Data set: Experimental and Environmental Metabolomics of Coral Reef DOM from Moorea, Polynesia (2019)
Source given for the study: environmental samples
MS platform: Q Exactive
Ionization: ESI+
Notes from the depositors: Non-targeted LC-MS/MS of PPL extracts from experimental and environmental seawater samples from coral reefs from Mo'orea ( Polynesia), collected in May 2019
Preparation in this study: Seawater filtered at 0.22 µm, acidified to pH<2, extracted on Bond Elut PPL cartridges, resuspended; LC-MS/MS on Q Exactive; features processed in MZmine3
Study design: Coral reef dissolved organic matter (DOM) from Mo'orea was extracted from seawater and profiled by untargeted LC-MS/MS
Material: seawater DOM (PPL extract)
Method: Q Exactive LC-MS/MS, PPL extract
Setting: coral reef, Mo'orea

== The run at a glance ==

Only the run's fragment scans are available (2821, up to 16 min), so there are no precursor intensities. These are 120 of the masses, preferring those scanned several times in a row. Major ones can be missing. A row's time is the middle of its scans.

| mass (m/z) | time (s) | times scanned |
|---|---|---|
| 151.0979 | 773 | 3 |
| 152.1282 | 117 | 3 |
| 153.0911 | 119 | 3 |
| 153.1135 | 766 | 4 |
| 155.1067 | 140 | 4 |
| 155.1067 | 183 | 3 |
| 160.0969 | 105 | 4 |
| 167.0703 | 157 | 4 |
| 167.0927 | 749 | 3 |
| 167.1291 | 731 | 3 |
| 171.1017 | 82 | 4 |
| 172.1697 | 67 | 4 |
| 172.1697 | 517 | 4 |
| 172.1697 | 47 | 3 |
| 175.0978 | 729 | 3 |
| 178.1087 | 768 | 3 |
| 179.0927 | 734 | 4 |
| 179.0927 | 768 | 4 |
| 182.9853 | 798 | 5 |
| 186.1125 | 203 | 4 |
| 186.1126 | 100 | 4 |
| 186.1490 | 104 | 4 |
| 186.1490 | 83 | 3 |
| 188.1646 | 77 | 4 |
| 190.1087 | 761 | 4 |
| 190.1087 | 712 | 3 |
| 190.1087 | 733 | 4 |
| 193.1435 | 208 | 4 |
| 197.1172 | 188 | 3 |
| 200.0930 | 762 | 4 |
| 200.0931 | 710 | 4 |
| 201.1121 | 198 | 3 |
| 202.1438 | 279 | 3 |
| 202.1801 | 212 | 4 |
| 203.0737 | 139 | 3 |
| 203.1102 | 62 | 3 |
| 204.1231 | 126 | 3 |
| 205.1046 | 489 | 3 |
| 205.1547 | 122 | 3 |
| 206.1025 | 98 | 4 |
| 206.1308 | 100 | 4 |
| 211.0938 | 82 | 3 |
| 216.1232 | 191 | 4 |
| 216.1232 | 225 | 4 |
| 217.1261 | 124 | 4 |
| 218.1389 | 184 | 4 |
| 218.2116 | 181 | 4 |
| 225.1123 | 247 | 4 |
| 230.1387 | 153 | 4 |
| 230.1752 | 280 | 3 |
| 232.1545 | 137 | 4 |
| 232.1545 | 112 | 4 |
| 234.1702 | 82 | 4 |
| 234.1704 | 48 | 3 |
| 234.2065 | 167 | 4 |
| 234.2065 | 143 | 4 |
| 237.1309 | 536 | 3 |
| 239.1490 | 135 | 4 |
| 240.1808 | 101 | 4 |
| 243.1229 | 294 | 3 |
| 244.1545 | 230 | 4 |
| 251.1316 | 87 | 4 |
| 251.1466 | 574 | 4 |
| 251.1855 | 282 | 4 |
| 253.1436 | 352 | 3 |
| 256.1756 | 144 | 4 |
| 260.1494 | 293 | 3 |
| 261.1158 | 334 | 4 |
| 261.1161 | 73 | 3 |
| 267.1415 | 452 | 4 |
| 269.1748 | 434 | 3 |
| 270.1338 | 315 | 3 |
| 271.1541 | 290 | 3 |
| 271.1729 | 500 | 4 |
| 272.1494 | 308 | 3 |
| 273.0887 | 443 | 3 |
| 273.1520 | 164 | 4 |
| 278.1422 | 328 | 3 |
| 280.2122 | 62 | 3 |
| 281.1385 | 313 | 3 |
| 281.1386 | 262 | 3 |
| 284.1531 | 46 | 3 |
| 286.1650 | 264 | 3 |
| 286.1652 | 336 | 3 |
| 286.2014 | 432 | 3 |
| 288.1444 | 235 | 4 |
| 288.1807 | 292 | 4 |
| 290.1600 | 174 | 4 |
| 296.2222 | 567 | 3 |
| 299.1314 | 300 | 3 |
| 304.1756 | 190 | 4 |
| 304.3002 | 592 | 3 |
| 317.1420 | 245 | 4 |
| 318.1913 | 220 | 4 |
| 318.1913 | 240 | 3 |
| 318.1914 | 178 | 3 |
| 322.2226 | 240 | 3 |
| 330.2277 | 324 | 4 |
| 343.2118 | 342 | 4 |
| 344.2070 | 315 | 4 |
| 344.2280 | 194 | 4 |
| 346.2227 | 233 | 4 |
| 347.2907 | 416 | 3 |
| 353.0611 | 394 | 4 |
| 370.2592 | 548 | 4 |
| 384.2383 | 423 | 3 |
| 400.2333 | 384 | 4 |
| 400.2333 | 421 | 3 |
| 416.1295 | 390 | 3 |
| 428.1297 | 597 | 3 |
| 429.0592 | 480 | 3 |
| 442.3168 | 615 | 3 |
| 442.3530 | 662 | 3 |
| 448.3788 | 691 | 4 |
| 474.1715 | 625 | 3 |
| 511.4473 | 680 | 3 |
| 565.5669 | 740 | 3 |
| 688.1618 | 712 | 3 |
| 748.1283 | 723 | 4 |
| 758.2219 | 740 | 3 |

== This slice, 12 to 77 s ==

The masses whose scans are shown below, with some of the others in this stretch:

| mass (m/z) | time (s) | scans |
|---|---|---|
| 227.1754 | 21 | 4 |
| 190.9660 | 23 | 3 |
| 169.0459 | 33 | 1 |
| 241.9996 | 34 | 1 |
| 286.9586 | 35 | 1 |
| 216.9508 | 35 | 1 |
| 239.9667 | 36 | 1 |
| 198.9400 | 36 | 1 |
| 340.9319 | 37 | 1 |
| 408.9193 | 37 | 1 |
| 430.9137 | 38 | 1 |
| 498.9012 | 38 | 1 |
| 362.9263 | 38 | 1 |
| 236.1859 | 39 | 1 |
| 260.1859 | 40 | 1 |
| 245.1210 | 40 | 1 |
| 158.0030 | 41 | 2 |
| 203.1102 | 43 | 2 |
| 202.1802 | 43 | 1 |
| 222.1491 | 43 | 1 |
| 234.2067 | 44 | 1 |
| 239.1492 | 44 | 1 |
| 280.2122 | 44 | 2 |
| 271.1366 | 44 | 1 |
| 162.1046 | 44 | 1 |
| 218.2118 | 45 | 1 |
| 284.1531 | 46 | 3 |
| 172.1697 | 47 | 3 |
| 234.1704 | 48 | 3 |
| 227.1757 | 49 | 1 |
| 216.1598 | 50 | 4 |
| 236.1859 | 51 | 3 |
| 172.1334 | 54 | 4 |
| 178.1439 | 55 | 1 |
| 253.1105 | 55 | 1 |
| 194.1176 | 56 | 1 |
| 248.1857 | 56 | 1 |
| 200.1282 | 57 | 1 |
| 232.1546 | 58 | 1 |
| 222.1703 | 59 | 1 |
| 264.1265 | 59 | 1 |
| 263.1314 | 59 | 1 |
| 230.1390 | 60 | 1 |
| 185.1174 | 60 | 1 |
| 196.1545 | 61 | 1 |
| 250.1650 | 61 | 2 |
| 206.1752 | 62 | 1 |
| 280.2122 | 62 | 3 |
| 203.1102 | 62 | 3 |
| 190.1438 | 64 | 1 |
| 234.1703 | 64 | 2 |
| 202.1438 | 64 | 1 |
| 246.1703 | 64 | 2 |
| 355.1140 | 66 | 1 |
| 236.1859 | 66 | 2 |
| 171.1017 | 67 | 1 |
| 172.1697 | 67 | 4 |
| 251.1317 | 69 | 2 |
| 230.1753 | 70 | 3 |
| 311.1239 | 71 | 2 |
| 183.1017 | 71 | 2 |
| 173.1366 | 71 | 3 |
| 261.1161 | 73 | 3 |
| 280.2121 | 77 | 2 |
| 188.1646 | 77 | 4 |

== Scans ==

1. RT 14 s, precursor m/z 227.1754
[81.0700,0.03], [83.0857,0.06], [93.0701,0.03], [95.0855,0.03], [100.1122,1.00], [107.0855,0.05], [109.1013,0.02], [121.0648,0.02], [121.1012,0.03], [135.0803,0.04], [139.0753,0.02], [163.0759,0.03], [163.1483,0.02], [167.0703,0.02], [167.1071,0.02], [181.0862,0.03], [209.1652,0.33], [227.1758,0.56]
The ion is C12H23N2O2+.
Peak assignments: m/z 227.1758 precursor; m/z 209.1652 C12H21N2O+; m/z 107.0855 C8H11+; m/z 100.1122 C6H14N+; m/z 83.0857 C6H11+

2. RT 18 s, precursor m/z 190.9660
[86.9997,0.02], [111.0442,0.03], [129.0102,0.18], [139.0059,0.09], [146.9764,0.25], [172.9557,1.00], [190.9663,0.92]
Likely formula C7H4Cl2O2 ([M+H]+, ion C7H5Cl2O2+). Likely class: Benzene and substituted derivatives.
Possible structures for C7H4Cl2O2 [M+H]+ (probability): 2,4-Dichlorobenzoic acid, O=C(O)c1ccc(Cl)cc1Cl 30%; 2,6-dichlorobenzoic acid, O=C(O)c1c(Cl)cccc1Cl 10%; 2,5-dichlorobenzoic acid, O=C(O)c1cc(Cl)ccc1Cl 9%; 3,4-dichlorobenzoic acid, O=C(O)c1ccc(Cl)c(Cl)c1 5%; 2,3-dichlorobenzoic acid, O=C(O)c1cccc(Cl)c1Cl 5%; something else 41%
Peak assignments: m/z 190.9663 precursor; m/z 172.9557 C7H3Cl2O+; m/z 146.9764 C6H5Cl2+

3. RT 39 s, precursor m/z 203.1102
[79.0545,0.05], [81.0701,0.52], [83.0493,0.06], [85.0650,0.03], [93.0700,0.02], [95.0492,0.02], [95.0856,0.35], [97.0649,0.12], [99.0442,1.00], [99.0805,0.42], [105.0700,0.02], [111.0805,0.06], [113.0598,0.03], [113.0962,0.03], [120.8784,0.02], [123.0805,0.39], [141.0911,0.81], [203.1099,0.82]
Best ion formula, uncertain: C10H19O2S+.
Peak assignments: m/z 203.1099 precursor; m/z 141.0911 C8H13O2+; m/z 111.0805 C7H11O+; m/z 99.0805 C6H11O+; m/z 99.0442 C5H7O2+; m/z 97.0649 C6H9O+; m/z 95.0856 C7H11+; m/z 83.0493 C5H7O+; m/z 81.0701 C6H9+; m/z 79.0545 C6H7+

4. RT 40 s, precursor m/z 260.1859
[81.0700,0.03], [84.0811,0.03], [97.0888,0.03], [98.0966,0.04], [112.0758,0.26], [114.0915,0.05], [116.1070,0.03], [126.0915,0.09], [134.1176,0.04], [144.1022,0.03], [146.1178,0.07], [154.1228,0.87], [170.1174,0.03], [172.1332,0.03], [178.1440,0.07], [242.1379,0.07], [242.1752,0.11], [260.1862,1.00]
The ion is C13H26NO4+.
Peak assignments: m/z 260.1862 precursor; m/z 242.1752 C13H24NO3+; m/z 178.1440 C8H20NO3+; m/z 154.1228 C9H16NO+; m/z 146.1178 C7H16NO2+; m/z 134.1176 C6H16NO2+; m/z 126.0915 C7H12NO+; m/z 114.0915 C6H12NO+; m/z 112.0758 C6H10NO+; m/z 98.0966 C6H12N+

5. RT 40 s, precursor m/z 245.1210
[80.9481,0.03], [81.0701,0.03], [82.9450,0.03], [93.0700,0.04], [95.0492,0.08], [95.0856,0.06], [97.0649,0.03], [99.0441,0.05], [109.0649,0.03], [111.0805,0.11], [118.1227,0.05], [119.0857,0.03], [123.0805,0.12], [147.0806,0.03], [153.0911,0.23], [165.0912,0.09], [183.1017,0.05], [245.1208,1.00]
Small ions: 153.0911 C9H13O2+, 111.0805 C7H11O+, 109.0649 C7H9O+, 99.0441 C5H7O2+, 97.0649 C6H9O+, 95.0856 C7H11+, 95.0492 C6H7O+, 93.0700 C7H9+, 81.0701 C6H9+. No confident formula. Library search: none.

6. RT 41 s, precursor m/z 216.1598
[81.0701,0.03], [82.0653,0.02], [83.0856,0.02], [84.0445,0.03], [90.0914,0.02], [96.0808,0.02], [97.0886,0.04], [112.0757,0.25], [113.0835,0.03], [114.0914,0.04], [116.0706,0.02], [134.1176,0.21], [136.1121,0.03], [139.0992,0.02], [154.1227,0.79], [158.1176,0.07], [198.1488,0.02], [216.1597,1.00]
The ion is C11H22NO3+.
Peak assignments: m/z 216.1597 precursor; m/z 158.1176 C8H16NO2+; m/z 154.1227 C9H16NO+; m/z 136.1121 C9H14N+; m/z 134.1176 C6H16NO2+; m/z 114.0914 C6H12NO+; m/z 112.0757 C6H10NO+

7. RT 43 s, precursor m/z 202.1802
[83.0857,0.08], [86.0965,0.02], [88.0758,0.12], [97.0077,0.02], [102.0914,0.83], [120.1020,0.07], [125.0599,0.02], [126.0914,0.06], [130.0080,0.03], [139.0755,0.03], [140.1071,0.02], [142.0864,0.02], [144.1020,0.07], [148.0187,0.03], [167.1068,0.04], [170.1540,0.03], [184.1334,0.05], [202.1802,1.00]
Likely formula C11H23NO2 ([M+H]+, ion C11H24NO2+).
Peak assignments: m/z 202.1802 precursor; m/z 144.1020 C7H14NO2+; m/z 120.1020 C5H14NO2+; m/z 102.0914 C5H12NO+; m/z 88.0758 C4H10NO+; m/z 83.0857 C6H11+

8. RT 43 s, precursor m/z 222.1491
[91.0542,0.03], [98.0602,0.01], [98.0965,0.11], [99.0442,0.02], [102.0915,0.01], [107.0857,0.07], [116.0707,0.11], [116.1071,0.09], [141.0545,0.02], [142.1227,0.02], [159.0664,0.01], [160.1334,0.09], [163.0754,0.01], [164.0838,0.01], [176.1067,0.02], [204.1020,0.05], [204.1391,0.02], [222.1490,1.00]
The ion is C13H20NO2+.
Peak assignments: m/z 222.1490 precursor; m/z 204.1391 C13H18NO+; m/z 176.1067 C11H14NO+; m/z 164.0838 C10H12O2+•; m/z 163.0754 C10H11O2+; m/z 142.1227 C8H16NO+; m/z 116.1071 C6H14NO+; m/z 116.0707 C5H10NO2+; m/z 107.0857 C8H11+; m/z 102.0915 C5H12NO+; m/z 99.0442 C5H7O2+; m/z 98.0965 C6H12N+; m/z 98.0602 C5H8NO+; m/z 91.0542 C7H7+

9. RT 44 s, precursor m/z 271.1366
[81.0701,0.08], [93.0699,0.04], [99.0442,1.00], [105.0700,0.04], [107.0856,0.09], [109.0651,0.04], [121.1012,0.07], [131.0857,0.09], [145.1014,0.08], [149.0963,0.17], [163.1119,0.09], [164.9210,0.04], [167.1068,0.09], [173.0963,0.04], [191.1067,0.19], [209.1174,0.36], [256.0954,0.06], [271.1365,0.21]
Candidate ion formulas, none certain: C14H23O3S+, score 0.83. If C14H23O3S+: fragments: 209.1174 C12H17O3+, 191.1067 C12H15O2+, 167.1068 C10H15O2+, 163.1119 C11H15O+, 145.1014 C11H13+, 131.0857 C10H11+, 107.0856 C8H11+, 99.0442 C5H7O2+, 93.0699 C7H9+, 81.0701 C6H9+. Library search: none.

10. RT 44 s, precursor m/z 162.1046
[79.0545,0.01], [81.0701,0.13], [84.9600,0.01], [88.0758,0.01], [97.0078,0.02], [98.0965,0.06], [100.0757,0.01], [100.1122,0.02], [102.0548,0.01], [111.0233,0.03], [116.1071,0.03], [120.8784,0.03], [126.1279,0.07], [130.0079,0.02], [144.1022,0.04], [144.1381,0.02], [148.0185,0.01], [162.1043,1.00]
Likely formula C8H16ClN ([M+H]+, ion C8H17ClN+). A better scan would help confirm this.
Peak assignments: m/z 162.1043 precursor; m/z 126.1279 C8H16N+; m/z 100.1122 C6H14N+; m/z 98.0965 C6H12N+; m/z 81.0701 C6H9+

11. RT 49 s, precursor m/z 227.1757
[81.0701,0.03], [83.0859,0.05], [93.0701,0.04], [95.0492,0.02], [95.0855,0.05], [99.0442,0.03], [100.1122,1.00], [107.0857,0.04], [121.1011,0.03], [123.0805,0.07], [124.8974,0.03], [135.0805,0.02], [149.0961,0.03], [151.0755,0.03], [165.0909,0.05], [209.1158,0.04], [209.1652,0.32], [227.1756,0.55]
The ion is C12H23N2O2+.
Peak assignments: m/z 227.1756 precursor; m/z 209.1652 C12H21N2O+; m/z 100.1122 C6H14N+; m/z 95.0855 C7H11+; m/z 93.0701 C7H9+; m/z 83.0859 C6H11+

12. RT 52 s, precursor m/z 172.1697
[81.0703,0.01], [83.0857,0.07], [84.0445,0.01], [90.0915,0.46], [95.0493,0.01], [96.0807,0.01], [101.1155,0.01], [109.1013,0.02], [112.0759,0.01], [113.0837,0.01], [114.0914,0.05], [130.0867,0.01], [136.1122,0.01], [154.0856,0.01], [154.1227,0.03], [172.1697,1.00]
Likely formula C10H21NO ([M+H]+, ion C10H22NO+).
Peak assignments: m/z 172.1697 precursor; m/z 114.0914 C6H12NO+; m/z 109.1013 C8H13+; m/z 90.0915 C4H12NO+; m/z 83.0857 C6H11+

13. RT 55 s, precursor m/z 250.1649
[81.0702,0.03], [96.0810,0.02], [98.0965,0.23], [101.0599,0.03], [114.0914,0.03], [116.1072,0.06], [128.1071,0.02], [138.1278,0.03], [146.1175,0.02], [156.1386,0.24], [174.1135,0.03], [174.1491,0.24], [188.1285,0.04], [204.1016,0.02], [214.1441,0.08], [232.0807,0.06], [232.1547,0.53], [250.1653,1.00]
Likely formula C11H23NO5 ([M+H]+, ion C11H24NO5+).
Peak assignments: m/z 250.1653 precursor; m/z 232.1547 C11H22NO4+; m/z 214.1441 C11H20NO3+; m/z 188.1285 C9H18NO3+; m/z 174.1491 C9H20NO2+; m/z 174.1135 C8H16NO3+; m/z 156.1386 C9H18NO+; m/z 138.1278 C9H16N+; m/z 116.1072 C6H14NO+; m/z 114.0914 C6H12NO+; m/z 101.0599 C5H9O2+; m/z 98.0965 C6H12N+; m/z 81.0702 C6H9+

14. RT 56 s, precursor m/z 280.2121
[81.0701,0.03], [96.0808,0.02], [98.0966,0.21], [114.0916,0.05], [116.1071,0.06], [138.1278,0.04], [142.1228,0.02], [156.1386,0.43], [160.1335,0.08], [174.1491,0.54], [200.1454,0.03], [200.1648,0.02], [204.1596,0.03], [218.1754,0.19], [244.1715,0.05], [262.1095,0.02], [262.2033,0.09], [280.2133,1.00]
The ion is C13H30NO5+.
Peak assignments: m/z 280.2133 precursor; m/z 218.1754 C11H24NO3+; m/z 204.1596 C10H22NO3+; m/z 174.1491 C9H20NO2+; m/z 160.1335 C8H18NO2+; m/z 142.1228 C8H16NO+; m/z 138.1278 C9H16N+; m/z 116.1071 C6H14NO+; m/z 114.0916 C6H12NO+; m/z 98.0966 C6H12N+; m/z 96.0808 C6H10N+; m/z 81.0701 C6H9+

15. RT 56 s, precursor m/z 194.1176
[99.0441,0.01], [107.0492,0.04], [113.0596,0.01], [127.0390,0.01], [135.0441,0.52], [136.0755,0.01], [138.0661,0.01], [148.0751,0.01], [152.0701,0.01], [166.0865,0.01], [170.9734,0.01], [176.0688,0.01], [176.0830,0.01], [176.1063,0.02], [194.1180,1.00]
The ion is C11H16NO2+.
Peak assignments: m/z 194.1180 precursor; m/z 135.0441 C8H7O2+; m/z 107.0492 C7H7O+

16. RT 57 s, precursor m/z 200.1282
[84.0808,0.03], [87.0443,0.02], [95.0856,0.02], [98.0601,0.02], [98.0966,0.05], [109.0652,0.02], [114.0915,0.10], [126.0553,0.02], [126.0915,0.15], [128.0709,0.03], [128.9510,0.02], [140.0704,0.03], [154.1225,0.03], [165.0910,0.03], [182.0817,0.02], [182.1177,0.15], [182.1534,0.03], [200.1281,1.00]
The ion is C10H18NO3+.
Peak assignments: m/z 200.1281 precursor; m/z 182.1177 C10H16NO2+; m/z 165.0910 C10H13O2+; m/z 154.1225 C9H16NO+; m/z 140.0704 C7H10NO2+; m/z 128.0709 C6H10NO2+; m/z 126.0915 C7H12NO+; m/z 126.0553 C6H8NO2+; m/z 114.0915 C6H12NO+; m/z 109.0652 C7H9O+; m/z 98.0966 C6H12N+; m/z 98.0601 C5H8NO+; m/z 95.0856 C7H11+; m/z 87.0443 C4H7O2+; m/z 84.0808 C5H10N+

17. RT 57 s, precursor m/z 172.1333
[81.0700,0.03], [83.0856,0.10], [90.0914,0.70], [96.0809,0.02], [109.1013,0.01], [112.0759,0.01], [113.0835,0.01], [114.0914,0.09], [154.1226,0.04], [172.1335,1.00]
The ion is C9H18NO2+.
Peak assignments: m/z 172.1335 precursor; m/z 154.1226 C9H16NO+; m/z 114.0914 C6H12NO+; m/z 90.0914 C4H12NO+; m/z 83.0856 C6H11+

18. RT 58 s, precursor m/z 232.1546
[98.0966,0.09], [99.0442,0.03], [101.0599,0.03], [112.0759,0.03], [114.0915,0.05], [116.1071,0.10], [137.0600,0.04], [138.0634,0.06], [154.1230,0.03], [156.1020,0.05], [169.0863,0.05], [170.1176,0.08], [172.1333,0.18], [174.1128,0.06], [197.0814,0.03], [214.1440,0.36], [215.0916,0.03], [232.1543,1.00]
Comes out with scan 13, and together they fit one molecule, C11H23NO5, as [M+H]+ there and [M+H-H2O]+ here. The ion is then C11H22NO4+.
Peak assignments: m/z 232.1543 precursor; m/z 214.1440 C11H20NO3+; m/z 174.1128 C8H16NO3+; m/z 172.1333 C9H18NO2+; m/z 170.1176 C9H16NO2+; m/z 169.0863 C9H13O3+; m/z 156.1020 C8H14NO2+; m/z 154.1230 C9H16NO+; m/z 137.0600 C8H9O2+; m/z 116.1071 C6H14NO+; m/z 114.0915 C6H12NO+; m/z 112.0759 C6H10NO+; m/z 101.0599 C5H9O2+; m/z 99.0442 C5H7O2+; m/z 98.0966 C6H12N+

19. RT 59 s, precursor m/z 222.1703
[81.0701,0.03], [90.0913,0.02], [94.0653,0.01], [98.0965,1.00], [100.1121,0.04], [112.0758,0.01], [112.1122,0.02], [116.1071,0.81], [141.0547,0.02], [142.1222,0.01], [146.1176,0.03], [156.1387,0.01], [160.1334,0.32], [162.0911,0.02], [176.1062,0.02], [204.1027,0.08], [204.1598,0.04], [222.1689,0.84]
The ion is C10H24NO4+.
Peak assignments: m/z 222.1689 precursor; m/z 160.1334 C8H18NO2+; m/z 116.1071 C6H14NO+; m/z 98.0965 C6H12N+

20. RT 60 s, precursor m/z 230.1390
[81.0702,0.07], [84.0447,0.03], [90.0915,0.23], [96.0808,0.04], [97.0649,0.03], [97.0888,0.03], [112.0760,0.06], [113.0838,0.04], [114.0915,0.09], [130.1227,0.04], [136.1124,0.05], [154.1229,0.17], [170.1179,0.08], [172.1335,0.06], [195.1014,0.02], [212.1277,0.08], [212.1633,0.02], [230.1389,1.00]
The ion is C11H20NO4+.
Peak assignments: m/z 230.1389 precursor; m/z 212.1277 C11H18NO3+; m/z 195.1014 C11H15O3+; m/z 172.1335 C9H18NO2+; m/z 170.1179 C9H16NO2+; m/z 154.1229 C9H16NO+; m/z 136.1124 C9H14N+; m/z 130.1227 C7H16NO+; m/z 114.0915 C6H12NO+; m/z 112.0760 C6H10NO+; m/z 97.0649 C6H9O+; m/z 96.0808 C6H10N+; m/z 90.0915 C4H12NO+; m/z 84.0447 C4H6NO+; m/z 81.0702 C6H9+

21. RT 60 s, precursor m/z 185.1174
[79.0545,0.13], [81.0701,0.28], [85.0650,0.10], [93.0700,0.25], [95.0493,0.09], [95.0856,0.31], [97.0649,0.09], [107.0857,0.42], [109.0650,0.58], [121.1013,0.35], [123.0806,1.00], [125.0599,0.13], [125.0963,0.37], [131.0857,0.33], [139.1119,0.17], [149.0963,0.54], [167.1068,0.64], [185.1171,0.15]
Likely formula C10H16O3 ([M+H]+, ion C10H17O3+).
Peak assignments: m/z 185.1171 precursor; m/z 167.1068 C10H15O2+; m/z 139.1119 C9H15O+; m/z 131.0857 C10H11+; m/z 125.0963 C8H13O+; m/z 125.0599 C7H9O2+; m/z 109.0650 C7H9O+; m/z 107.0857 C8H11+; m/z 97.0649 C6H9O+; m/z 95.0856 C7H11+; m/z 95.0493 C6H7O+; m/z 93.0700 C7H9+; m/z 85.0650 C5H9O+; m/z 81.0701 C6H9+; m/z 79.0545 C6H7+

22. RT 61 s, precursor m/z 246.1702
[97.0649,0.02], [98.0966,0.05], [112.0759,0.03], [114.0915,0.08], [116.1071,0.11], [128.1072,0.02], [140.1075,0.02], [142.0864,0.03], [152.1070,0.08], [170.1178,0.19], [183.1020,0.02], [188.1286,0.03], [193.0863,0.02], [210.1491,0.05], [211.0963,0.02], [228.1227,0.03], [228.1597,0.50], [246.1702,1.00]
The ion is C12H24NO4+.
Peak assignments: m/z 246.1702 precursor; m/z 228.1597 C12H22NO3+; m/z 210.1491 C12H20NO2+; m/z 188.1286 C9H18NO3+; m/z 183.1020 C10H15O3+; m/z 170.1178 C9H16NO2+; m/z 152.1070 C9H14NO+; m/z 142.0864 C7H12NO2+; m/z 140.1075 C8H14NO+; m/z 128.1072 C7H14NO+; m/z 116.1071 C6H14NO+; m/z 114.0915 C6H12NO+; m/z 112.0759 C6H10NO+; m/z 98.0966 C6H12N+; m/z 97.0649 C6H9O+

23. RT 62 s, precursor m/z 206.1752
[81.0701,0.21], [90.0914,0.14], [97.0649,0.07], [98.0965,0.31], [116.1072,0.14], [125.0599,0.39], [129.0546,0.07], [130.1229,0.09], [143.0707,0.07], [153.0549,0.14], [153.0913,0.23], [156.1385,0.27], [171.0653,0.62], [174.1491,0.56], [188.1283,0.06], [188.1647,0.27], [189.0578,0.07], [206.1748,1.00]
Likely formula C10H23NO3 ([M+H]+, ion C10H24NO3+).
Peak assignments: m/z 206.1748 precursor; m/z 188.1647 C10H22NO2+; m/z 174.1491 C9H20NO2+; m/z 156.1385 C9H18NO+; m/z 130.1229 C7H16NO+; m/z 116.1072 C6H14NO+; m/z 98.0965 C6H12N+; m/z 97.0649 C6H9O+; m/z 90.0914 C4H12NO+; m/z 81.0701 C6H9+

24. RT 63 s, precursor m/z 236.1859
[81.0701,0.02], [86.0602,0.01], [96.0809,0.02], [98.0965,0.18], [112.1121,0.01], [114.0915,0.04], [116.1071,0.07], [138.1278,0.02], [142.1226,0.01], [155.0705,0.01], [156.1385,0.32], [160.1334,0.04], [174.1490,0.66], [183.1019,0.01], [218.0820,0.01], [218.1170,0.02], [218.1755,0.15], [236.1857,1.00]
Likely formula C11H25NO4 ([M+H]+, ion C11H26NO4+).
Possible structures for C11H25NO4 [M+H]+ (probability): CC(O)CN(CC(C)O)CC(C)OCCO 38%; something else 62%
Peak assignments: m/z 236.1857 precursor; m/z 218.1755 C11H24NO3+; m/z 174.1490 C9H20NO2+; m/z 160.1334 C8H18NO2+; m/z 156.1385 C9H18NO+; m/z 116.1071 C6H14NO+; m/z 114.0915 C6H12NO+; m/z 98.0965 C6H12N+

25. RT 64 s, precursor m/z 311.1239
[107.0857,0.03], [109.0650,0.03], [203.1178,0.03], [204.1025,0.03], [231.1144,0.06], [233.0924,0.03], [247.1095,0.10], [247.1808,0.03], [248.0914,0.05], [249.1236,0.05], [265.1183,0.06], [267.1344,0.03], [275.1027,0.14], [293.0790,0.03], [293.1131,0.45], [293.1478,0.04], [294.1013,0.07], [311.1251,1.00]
Likely formula C14H18N2O6 ([M+H]+, ion C14H19N2O6+).
Peak assignments: m/z 311.1251 precursor; m/z 293.1131 C14H17N2O5+; m/z 275.1027 C14H15N2O4+; m/z 267.1344 C13H19N2O4+; m/z 265.1183 C13H17N2O4+; m/z 249.1236 C13H17N2O3+; m/z 248.0914 C13H14NO4+; m/z 233.0924 C12H13N2O3+; m/z 204.1025 C12H14NO2+; m/z 203.1178 C12H15N2O+; m/z 109.0650 C7H9O+; m/z 107.0857 C8H11+

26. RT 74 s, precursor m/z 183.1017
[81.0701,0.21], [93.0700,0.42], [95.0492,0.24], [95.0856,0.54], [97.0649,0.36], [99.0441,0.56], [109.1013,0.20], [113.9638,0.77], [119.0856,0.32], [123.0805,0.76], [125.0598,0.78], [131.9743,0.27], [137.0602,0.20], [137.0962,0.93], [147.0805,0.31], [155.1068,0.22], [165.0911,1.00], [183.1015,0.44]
Likely formula C10H14O3 ([M+H]+, ion C10H15O3+).
Peak assignments: m/z 183.1015 precursor; m/z 165.0911 C10H13O2+; m/z 155.1068 C9H15O2+; m/z 147.0805 C10H11O+; m/z 137.0962 C9H13O+; m/z 137.0602 C8H9O2+; m/z 125.0598 C7H9O2+; m/z 119.0856 C9H11+; m/z 109.1013 C8H13+; m/z 99.0441 C5H7O2+; m/z 97.0649 C6H9O+; m/z 95.0856 C7H11+; m/z 95.0492 C6H7O+; m/z 93.0700 C7H9+; m/z 81.0701 C6H9+

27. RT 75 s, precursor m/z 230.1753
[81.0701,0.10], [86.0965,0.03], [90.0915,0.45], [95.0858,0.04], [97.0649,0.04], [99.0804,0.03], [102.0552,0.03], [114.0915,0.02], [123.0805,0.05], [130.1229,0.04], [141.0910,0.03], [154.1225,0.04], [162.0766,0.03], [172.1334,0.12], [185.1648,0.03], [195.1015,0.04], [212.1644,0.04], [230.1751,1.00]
Likely formula C12H23NO3 ([M+H]+, ion C12H24NO3+).
Peak assignments: m/z 230.1751 precursor; m/z 212.1644 C12H22NO2+; m/z 172.1334 C9H18NO2+; m/z 154.1225 C9H16NO+; m/z 141.0910 C8H13O2+; m/z 130.1229 C7H16NO+; m/z 114.0915 C6H12NO+; m/z 102.0552 C4H8NO2+; m/z 99.0804 C6H11O+; m/z 97.0649 C6H9O+; m/z 95.0858 C7H11+; m/z 90.0915 C4H12NO+; m/z 86.0965 C5H12N+; m/z 81.0701 C6H9+

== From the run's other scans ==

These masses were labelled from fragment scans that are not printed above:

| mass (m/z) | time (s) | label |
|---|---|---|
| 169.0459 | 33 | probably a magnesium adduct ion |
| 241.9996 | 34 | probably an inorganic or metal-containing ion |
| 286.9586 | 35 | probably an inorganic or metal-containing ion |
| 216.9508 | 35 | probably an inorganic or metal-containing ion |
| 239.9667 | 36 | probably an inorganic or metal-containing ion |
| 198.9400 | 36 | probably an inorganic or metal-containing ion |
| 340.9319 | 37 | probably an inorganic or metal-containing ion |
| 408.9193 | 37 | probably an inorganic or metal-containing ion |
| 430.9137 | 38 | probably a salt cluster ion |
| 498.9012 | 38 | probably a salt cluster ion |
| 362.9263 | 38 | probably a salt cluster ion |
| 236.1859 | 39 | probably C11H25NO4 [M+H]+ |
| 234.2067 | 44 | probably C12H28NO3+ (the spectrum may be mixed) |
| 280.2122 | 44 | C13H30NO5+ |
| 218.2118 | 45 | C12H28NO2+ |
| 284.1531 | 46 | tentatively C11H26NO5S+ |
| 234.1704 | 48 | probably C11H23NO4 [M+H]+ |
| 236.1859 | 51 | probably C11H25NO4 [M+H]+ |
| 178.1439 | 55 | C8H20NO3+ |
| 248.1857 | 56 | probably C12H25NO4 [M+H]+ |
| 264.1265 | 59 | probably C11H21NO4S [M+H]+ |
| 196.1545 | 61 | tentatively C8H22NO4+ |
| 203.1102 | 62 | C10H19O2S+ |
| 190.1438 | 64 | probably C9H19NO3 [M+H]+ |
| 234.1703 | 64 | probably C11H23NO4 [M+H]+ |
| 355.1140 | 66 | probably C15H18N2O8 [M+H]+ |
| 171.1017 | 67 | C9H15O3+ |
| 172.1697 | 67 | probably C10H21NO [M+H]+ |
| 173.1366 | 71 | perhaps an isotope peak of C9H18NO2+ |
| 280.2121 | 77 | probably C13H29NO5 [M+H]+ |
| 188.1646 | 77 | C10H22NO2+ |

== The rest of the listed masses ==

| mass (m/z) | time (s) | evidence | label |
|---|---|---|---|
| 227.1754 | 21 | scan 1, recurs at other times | C12H23N2O2+ (perhaps background, or a peak's tail) |
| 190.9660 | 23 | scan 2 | probably C7H4Cl2O2 [M+H]+ |
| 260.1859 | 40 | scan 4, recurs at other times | C13H26NO4+ (perhaps background, or a peak's tail) |
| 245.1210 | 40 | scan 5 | unknown |
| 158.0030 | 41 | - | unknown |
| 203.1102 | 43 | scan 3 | tentatively C10H19O2S+ |
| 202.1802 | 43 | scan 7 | probably C11H23NO2 [M+H]+ |
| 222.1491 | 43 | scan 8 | C13H20NO2+ |
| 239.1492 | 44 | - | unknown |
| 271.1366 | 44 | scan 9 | unknown |
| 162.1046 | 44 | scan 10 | probably C8H16ClN [M+H]+ |
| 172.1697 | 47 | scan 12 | probably C10H21NO [M+H]+ |
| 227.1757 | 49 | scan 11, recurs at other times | C12H23N2O2+ (perhaps background, or a peak's tail) |
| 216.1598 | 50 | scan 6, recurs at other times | C11H22NO3+ (perhaps background, or a peak's tail) |
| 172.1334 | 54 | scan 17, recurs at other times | C9H18NO2+ (perhaps background, or a peak's tail) |
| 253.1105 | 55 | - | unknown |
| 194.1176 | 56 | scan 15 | C11H16NO2+ |
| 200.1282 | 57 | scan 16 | C10H18NO3+ |
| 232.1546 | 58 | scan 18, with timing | probably [M+H-H2O]+ of the molecule that gives 250.1650 (C11H23NO5) |
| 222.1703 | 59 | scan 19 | C10H24NO4+ |
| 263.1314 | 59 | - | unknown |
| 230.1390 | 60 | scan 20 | C11H20NO4+ |
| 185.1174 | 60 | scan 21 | probably C10H16O3 [M+H]+ |
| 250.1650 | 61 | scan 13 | probably C11H23NO5 [M+H]+ |
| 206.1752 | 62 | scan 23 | probably C10H23NO3 [M+H]+ |
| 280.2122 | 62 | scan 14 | C13H30NO5+ |
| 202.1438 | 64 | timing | probably [M+NH4]+ of the molecule that gives 185.1174 (C10H16O3) |
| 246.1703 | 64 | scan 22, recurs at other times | C12H24NO4+ (perhaps background, or a peak's tail) |
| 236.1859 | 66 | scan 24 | probably C11H25NO4 [M+H]+ |
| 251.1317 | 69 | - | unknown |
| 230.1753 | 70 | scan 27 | probably C12H23NO3 [M+H]+ |
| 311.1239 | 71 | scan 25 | probably C14H18N2O6 [M+H]+ |
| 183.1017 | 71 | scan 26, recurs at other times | probably C10H14O3 [M+H]+ (perhaps background, or a peak's tail) |
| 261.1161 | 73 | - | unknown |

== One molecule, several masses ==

- At 60 s, 2 masses probably come from one molecule, C10H16O3: 185.1174 [M+H]+ and 202.1438 [M+NH4]+.
- At 61 s, 2 masses probably come from one molecule, C11H23NO5: 250.1650 [M+H]+ and 232.1546 [M+H-H2O]+.